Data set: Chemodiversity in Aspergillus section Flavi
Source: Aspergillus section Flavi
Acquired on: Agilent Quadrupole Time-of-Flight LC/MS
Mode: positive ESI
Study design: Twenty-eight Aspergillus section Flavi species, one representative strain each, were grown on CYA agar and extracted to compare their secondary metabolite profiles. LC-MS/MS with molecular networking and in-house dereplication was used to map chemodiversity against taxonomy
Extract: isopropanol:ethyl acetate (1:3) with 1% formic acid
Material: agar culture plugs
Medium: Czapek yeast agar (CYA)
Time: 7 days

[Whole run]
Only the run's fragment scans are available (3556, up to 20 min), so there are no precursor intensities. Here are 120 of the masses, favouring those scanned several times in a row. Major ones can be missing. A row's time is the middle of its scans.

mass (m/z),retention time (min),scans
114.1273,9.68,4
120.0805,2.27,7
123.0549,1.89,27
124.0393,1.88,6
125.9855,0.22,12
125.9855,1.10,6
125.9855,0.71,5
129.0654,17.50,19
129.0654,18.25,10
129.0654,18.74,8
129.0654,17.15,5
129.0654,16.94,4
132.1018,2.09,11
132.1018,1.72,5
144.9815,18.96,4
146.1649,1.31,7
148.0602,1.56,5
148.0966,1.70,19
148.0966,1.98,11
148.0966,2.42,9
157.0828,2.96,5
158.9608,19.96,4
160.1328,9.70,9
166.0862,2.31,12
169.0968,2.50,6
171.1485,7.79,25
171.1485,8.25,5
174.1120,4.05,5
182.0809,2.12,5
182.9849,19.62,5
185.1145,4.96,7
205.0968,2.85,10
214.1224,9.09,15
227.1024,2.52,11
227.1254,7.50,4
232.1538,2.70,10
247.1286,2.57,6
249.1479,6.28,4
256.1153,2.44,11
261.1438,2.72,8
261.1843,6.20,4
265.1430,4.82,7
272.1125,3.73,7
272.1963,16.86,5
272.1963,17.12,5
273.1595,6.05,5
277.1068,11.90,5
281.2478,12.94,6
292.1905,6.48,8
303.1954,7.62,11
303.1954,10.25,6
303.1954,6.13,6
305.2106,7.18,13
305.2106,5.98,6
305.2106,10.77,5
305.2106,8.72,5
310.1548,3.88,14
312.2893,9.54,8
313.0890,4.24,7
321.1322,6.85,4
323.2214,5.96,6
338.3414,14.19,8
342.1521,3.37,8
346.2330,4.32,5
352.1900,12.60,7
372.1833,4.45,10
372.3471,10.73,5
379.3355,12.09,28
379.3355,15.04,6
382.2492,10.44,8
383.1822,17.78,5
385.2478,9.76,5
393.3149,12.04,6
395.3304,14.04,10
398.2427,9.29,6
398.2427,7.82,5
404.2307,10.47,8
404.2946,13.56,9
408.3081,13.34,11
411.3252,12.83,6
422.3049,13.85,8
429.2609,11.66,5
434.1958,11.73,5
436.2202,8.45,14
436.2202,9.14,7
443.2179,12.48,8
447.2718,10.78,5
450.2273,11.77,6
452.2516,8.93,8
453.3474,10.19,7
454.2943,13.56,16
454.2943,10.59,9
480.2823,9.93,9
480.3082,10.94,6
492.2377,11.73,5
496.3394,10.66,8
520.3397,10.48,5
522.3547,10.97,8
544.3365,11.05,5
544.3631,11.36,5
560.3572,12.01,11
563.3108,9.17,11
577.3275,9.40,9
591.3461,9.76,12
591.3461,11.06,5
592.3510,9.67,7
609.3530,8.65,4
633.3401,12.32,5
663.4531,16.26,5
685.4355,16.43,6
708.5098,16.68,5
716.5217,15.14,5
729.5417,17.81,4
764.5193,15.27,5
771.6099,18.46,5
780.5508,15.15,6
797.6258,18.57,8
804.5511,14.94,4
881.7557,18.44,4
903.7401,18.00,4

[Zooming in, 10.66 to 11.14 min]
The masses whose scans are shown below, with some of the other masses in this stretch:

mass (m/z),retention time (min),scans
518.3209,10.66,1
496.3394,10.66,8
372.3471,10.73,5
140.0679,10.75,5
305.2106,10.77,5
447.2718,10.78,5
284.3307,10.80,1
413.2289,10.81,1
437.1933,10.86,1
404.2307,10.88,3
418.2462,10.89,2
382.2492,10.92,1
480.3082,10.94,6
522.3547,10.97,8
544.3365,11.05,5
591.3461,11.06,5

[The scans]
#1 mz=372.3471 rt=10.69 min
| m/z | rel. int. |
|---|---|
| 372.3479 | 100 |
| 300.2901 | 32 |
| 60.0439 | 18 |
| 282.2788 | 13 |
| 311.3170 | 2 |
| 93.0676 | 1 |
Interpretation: Best ion formula, uncertain: C22H46NO3+. Confidence 0.74.
Peak formulas, by exact mass: 60.0439 C2H6NO+ | 282.2788 C18H36NO+ loss of C4H10O2 | 300.2901 C18H38NO2+ loss of C4H8O | 372.3479 precursor

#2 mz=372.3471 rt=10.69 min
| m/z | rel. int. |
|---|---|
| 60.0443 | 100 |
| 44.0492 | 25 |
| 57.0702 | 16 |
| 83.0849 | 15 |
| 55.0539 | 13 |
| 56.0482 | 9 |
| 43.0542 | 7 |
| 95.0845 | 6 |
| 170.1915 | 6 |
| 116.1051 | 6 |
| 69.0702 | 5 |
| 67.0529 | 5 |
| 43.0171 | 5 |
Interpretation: Ion C22H46NO3+, likely [M+H]+ of C22H45NO3; structure open. Confidence 0.93.
Peak formulas, by exact mass: 43.0171 C2H3O+ | 43.0542 C3H7+ | 44.0492 C2H6N+ | 55.0539 C4H7+ | 57.0702 C4H9+ | 60.0443 C2H6NO+ | 69.0702 C5H9+ | 83.0849 C6H11+ | 95.0845 C7H11+

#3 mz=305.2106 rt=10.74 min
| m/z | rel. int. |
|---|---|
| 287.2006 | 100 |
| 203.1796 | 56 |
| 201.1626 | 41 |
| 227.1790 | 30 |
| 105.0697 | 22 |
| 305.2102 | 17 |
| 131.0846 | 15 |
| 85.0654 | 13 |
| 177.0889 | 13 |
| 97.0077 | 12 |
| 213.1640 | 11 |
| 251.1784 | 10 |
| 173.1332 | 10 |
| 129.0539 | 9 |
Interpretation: Ion formula C19H29O3+; adduct and structure open. Confidence 1.00.
Peak formulas, by exact mass: 85.0654 C5H9O+ | 105.0697 C8H9+ | 129.0539 C6H9O3+ | 131.0846 C10H11+ | 201.1626 C15H21+ | 203.1796 C15H23+ | 213.1640 C16H21+ loss of C3H8O3 | 227.1790 C17H23+ loss of C2H6O3 | 251.1784 C19H23+ loss of 3 H2O | 287.2006 C19H27O2+ loss of H2O | 305.2102 precursor

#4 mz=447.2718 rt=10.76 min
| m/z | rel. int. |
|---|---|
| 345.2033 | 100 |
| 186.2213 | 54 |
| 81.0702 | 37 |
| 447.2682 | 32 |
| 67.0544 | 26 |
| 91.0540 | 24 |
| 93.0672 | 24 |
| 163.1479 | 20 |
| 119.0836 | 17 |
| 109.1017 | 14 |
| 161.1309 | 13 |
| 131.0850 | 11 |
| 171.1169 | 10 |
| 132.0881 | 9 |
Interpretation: Best ion formula, uncertain: C24H40NaO6+. Confidence 0.77.
Peak formulas, by exact mass: 67.0544 C5H7+ | 81.0702 C6H9+ | 91.0540 C7H7+ | 109.1017 C8H13+ | 131.0850 C10H11+ | 163.1479 C12H19+ | 171.1169 C13H15+ | 345.2033 C19H30NaO4+ | 447.2682 precursor

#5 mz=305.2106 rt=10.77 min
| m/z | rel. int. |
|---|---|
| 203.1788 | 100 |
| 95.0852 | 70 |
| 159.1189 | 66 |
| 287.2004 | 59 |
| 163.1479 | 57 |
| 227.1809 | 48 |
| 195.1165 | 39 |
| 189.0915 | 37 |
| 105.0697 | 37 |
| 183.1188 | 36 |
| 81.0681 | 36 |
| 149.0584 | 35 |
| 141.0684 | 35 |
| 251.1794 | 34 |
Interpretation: Ion formula C19H29O3+; adduct and structure open. Confidence 1.00.
Peak formulas, by exact mass: 95.0852 C7H11+ | 105.0697 C8H9+ | 149.0584 C9H9O2+ | 163.1479 C12H19+ | 189.0915 C12H13O2+ | 203.1788 C15H23+ | 251.1794 C19H23+ loss of 3 H2O | 287.2004 C19H27O2+ loss of H2O
Ranked candidates for C19H28O3 [M+H]+: 11-Ketoandrosterone, CC12CC(=O)C3C(CCC4CC(O)CCC43C)C1CCC2=O (0.25) | CC12CCC3C(CCC4C(=O)C(O)CCC43C)C1CCC2=O (0.07) | 3-Hydroxyandrostane-6,17-dione, CC12CCC3C(CC(=O)C4CC(O)CCC43C)C1CCC2=O (0.06) | 3beta-Hydroxy-5alpha-androstane-7,17-dione, CC12CCC3C(C(=O)CC4CC(O)CCC43C)C1CCC2=O (0.04) | something else (0.58)

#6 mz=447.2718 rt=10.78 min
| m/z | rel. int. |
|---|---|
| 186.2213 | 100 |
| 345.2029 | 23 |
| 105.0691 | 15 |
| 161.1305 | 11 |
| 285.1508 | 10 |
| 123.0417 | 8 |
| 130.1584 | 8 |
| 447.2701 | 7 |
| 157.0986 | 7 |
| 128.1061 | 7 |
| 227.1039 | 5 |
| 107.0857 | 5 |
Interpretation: Best ion formula, uncertain: C24H40NaO6+. This scan alone may not settle the call. Much of the strong signal is not assigned to this ion.

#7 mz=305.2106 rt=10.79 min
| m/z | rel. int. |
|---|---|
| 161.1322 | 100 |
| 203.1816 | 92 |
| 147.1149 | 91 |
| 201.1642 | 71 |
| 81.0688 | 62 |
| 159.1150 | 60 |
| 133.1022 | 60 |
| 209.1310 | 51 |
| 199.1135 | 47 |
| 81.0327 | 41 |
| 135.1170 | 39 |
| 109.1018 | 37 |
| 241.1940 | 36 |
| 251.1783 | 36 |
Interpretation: Ion formula C19H29O3+; adduct and structure open. Confidence 1.00.
Peak formulas, by exact mass: 81.0327 C5H5O+ | 81.0688 C6H9+ | 109.1018 C8H13+ | 135.1170 C10H15+ | 161.1322 C12H17+ | 201.1642 C15H21+ | 209.1310 C16H17+ | 241.1940 C18H25+ loss of CH2O2 + H2O | 251.1783 C19H23+ loss of 3 H2O
Ranked candidates for C19H28O3 [M+H]+: 11-Ketoandrosterone, CC12CC(=O)C3C(CCC4CC(O)CCC43C)C1CCC2=O (0.25) | CC1=CC(O)CC(C)=CC(O)C(=O)C=CC2C(CC1)C2(C)C (0.05) | 11-Ketodihydrotestosterone, CC12CC(=O)C3C(CCC4CC(=O)CCC43C)C1CCC2O (0.04) | something else (0.66)

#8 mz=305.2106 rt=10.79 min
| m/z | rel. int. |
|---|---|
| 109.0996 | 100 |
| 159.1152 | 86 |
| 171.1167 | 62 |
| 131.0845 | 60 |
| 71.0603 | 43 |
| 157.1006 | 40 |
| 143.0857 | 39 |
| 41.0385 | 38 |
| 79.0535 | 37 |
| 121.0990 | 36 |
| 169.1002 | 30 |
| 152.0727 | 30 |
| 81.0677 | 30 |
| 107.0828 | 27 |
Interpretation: Ion C19H29O3+, likely [M+H]+ of C19H28O3; structure open. Much of the strong signal is not assigned to this ion.

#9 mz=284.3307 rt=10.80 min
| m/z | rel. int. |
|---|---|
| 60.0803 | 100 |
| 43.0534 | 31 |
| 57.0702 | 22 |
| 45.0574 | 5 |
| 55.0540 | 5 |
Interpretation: [M]+ of C19H42N; a weak lead is cetrimonium, CCCCCCCCCCCCCCCC[N+](C)(C)C or something close to it. Confidence 0.59.
Peak formulas, by exact mass: 43.0534 C3H7+ | 55.0540 C4H7+ | 57.0702 C4H9+ | 60.0803 C3H10N+

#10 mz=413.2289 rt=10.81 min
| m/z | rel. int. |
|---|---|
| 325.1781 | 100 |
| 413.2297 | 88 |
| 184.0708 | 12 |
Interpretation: Best ion formula, uncertain: C23H34NaO5+. Confidence 0.90.
Peak formulas, by exact mass: 325.1781 C21H25O3+ | 413.2297 precursor
Ranked candidates for C23H34O5 [M+Na]+: CC1C=C2C=CC(C)C(CCC3CC(O)CC(=O)O3)C2C(OC(=O)C(C)C)C1 (0.47) | something else (0.53)

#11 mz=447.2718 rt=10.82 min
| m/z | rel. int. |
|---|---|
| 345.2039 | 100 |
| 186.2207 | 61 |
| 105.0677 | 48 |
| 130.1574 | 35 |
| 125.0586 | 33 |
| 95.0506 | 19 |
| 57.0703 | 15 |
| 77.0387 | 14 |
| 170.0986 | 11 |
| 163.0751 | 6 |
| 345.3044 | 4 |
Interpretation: Best ion formula, uncertain: C24H40NaO6+. Confidence 0.55.
Peak formulas, by exact mass: 57.0703 C4H9+ | 77.0387 C6H5+ | 125.0586 C7H9O2+ | 163.0751 C10H11O2+

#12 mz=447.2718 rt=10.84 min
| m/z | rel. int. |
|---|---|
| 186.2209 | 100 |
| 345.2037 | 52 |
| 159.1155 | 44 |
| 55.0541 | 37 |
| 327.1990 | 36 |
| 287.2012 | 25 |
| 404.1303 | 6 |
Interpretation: Best ion formula, uncertain: C24H40NaO6+. This scan alone may not settle the call.

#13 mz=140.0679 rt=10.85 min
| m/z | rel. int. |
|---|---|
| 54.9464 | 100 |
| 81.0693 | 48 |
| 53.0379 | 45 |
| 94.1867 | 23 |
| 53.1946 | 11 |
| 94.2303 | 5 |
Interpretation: Best ion formula, uncertain: C5H11NNaO2+. This scan alone may not settle the call. Much of the strong signal is not assigned to this ion.

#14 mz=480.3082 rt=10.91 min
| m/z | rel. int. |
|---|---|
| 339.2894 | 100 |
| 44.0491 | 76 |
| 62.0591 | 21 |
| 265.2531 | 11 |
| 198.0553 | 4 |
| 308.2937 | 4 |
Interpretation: Lipid: LPE 18:1 (C23H46NO7P, [M+H]+).
Peak formulas, by exact mass: 44.0491 C2H6N+ | 62.0591 C2H8NO+ | 308.2937 C20H38NO+ | 339.2894 C21H39O3+

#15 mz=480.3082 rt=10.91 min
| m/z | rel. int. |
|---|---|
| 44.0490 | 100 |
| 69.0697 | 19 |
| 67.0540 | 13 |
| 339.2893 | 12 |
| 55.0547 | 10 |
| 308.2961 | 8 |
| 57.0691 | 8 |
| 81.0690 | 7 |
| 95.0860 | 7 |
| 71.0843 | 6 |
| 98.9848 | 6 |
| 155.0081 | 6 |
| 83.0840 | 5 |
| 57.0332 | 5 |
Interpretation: Tentatively the lipid LPE 18:1 (C23H46NO7P, [M+H]+). Confidence 0.60.
Peak formulas, by exact mass: 44.0490 C2H6N+ | 55.0547 C4H7+ | 57.0332 C3H5O+ | 57.0691 C4H9+ | 67.0540 C5H7+ | 69.0697 C5H9+ | 81.0690 C6H9+ | 95.0860 C7H11+ | 98.9848 H4O4P+ | 339.2893 C21H39O3+

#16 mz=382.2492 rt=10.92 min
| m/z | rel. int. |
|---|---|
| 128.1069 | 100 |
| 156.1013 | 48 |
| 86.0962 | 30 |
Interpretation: Small ions: 156.1013 C8H14NO2+, 128.1069 C7H14NO+, 86.0962 C5H12N+. Candidate ion formulas, none certain: C23H32N3O2+ 0.38. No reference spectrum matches.

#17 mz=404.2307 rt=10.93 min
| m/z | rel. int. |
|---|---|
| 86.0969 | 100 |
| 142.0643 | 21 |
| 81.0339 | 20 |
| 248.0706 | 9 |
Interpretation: Small ions: 142.0643 C10H8N+, 81.0339 C5H5O+. No formula scored well. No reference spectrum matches.

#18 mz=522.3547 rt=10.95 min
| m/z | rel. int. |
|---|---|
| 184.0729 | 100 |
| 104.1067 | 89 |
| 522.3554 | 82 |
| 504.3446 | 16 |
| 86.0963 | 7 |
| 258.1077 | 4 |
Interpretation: lysophosphatidylcholine; LPC 18:1; C26H52NO7P; [M+H]+. Double-bond position and branching are not determined.
Peak formulas, by exact mass: 86.0963 C5H12N+ | 104.1067 C5H14NO+ | 184.0729 C5H15NO4P+ | 504.3446 C26H51NO6P+ loss of H2O | 522.3554 precursor

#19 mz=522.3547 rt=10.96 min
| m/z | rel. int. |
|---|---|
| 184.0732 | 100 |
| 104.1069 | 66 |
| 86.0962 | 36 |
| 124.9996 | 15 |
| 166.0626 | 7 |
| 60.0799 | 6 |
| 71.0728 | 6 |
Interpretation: Fragments are those of a lysophosphatidylcholine. Mass fits LPC 18:1, C26H52NO7P, as [M+H]+.
Peak formulas, by exact mass: 60.0799 C3H10N+ | 86.0962 C5H12N+ | 104.1069 C5H14NO+ | 124.9996 C2H6O4P+ | 166.0626 C5H13NO3P+ | 184.0732 C5H15NO4P+

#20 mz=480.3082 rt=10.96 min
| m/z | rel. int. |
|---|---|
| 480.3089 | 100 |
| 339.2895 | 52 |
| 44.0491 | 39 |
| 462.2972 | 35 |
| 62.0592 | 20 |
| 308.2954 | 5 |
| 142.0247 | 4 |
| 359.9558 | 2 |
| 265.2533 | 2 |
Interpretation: [M+H]+ of LPE 18:1, C23H46NO7P (rule-based lipid annotation).
Peak formulas, by exact mass: 44.0491 C2H6N+ | 62.0592 C2H8NO+ | 339.2895 C21H39O3+ | 462.2972 C23H45NO6P+ loss of H2O | 480.3089 precursor

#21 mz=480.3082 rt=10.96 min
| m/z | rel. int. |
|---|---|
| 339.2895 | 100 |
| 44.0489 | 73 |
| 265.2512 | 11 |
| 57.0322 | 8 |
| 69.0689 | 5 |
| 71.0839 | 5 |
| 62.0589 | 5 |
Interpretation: lysophosphatidylethanolamine; LPE 18:1; C23H46NO7P; [M+H]+. The chain is known only by its carbons and double bonds.
Peak formulas, by exact mass: 44.0489 C2H6N+ | 69.0689 C5H9+ | 265.2512 C18H33O+ | 339.2895 C21H39O3+

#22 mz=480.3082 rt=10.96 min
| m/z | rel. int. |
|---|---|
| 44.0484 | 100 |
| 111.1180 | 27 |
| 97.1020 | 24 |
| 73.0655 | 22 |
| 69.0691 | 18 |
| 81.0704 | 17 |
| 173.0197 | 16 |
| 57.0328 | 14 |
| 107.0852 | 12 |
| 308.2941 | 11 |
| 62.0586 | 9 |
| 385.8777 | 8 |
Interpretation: Ion C23H47NO7P+, likely [M+H]+ of C23H46NO7P; structure open. Confidence 0.93. Likely class: Glycerophospholipids.
Peak formulas, by exact mass: 44.0484 C2H6N+ | 57.0328 C3H5O+ | 69.0691 C5H9+ | 73.0655 C4H9O+ | 81.0704 C6H9+ | 107.0852 C8H11+ | 173.0197 C3H10O6P+ | 308.2941 C20H38NO+

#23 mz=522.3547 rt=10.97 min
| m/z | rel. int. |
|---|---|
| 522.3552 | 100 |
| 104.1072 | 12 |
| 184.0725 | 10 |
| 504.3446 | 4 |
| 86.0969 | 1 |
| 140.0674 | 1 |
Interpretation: lysophosphatidylcholine; LPC 18:1; C26H52NO7P; [M+H]+.
Peak formulas, by exact mass: 86.0969 C5H12N+ | 104.1072 C5H14NO+ | 184.0725 C5H15NO4P+ | 504.3446 C26H51NO6P+ loss of H2O | 522.3552 precursor

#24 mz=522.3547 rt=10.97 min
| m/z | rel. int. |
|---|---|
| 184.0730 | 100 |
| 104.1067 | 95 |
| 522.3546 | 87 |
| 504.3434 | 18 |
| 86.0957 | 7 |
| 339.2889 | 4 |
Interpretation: Fragments are those of a lysophosphatidylcholine. Mass fits LPC 18:1, C26H52NO7P, as [M+H]+.
Peak formulas, by exact mass: 86.0957 C5H12N+ | 104.1067 C5H14NO+ | 184.0730 C5H15NO4P+ | 339.2889 C21H39O3+ | 504.3434 C26H51NO6P+ loss of H2O | 522.3546 precursor

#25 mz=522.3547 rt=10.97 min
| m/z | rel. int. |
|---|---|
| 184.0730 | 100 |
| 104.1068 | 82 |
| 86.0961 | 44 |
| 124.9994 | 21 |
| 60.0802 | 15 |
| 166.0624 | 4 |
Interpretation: [M+H]+ of LPC 18:1, C26H52NO7P (rule-based lipid annotation). Double-bond position and branching are not determined.
Peak formulas, by exact mass: 60.0802 C3H10N+ | 86.0961 C5H12N+ | 104.1068 C5H14NO+ | 124.9994 C2H6O4P+ | 166.0624 C5H13NO3P+ | 184.0730 C5H15NO4P+

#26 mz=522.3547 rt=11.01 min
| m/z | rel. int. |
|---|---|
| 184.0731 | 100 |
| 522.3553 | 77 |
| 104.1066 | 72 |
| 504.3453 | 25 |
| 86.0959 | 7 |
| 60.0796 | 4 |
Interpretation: Level 3: LPC 18:1 | C26H52NO7P | [M+H]+.
Peak formulas, by exact mass: 86.0959 C5H12N+ | 104.1066 C5H14NO+ | 184.0731 C5H15NO4P+ | 504.3453 C26H51NO6P+ loss of H2O | 522.3553 precursor

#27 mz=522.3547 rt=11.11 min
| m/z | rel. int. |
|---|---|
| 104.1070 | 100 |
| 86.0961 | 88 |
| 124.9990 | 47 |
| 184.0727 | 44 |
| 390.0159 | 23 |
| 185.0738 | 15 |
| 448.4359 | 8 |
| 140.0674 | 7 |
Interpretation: [M+H]+ of LPC 18:1, C26H52NO7P (rule-based lipid annotation).
Peak formulas, by exact mass: 86.0961 C5H12N+ | 104.1070 C5H14NO+ | 124.9990 C2H6O4P+ | 184.0727 C5H15NO4P+

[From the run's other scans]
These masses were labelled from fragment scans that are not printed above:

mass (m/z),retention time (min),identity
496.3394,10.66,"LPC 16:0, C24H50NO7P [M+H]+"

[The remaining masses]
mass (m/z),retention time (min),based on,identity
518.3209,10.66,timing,probably [M+Na]+ of the molecule that gives 496.3394 (LPC 16:0)
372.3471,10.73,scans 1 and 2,probably C22H45NO3 [M+H]+
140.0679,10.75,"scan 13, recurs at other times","tentatively C5H11NNaO2+ (the spectrum may be mixed) (perhaps background, or a peak's tail)"
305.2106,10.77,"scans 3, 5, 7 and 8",probably C19H28O3 [M+H]+ (the spectrum may be mixed)
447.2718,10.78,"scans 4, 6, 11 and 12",tentatively C24H40NaO6+
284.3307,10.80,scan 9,"tentatively cetrimonium or an isomer, C19H42N [M]+, usually a lab contaminant"
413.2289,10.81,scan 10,tentatively C23H34NaO5+
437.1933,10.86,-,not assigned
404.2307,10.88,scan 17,not assigned
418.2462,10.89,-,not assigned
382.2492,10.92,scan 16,not assigned
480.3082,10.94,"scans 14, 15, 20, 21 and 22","LPE 18:1, C23H46NO7P [M+H]+"
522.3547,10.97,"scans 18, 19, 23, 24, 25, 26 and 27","LPC 18:1, C26H52NO7P [M+H]+"
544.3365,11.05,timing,probably [M+Na]+ of the molecule that gives 522.3547 (LPC 18:1)
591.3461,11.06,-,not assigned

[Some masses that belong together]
- At 10.66 min, 2 masses probably come from one molecule, LPC 16:0 (C24H50NO7P): 496.3394 [M+H]+ and 518.3209 [M+Na]+.
- At 10.97 min, 2 masses probably come from one molecule, LPC 18:1 (C26H52NO7P): 522.3547 [M+H]+ and 544.3365 [M+Na]+.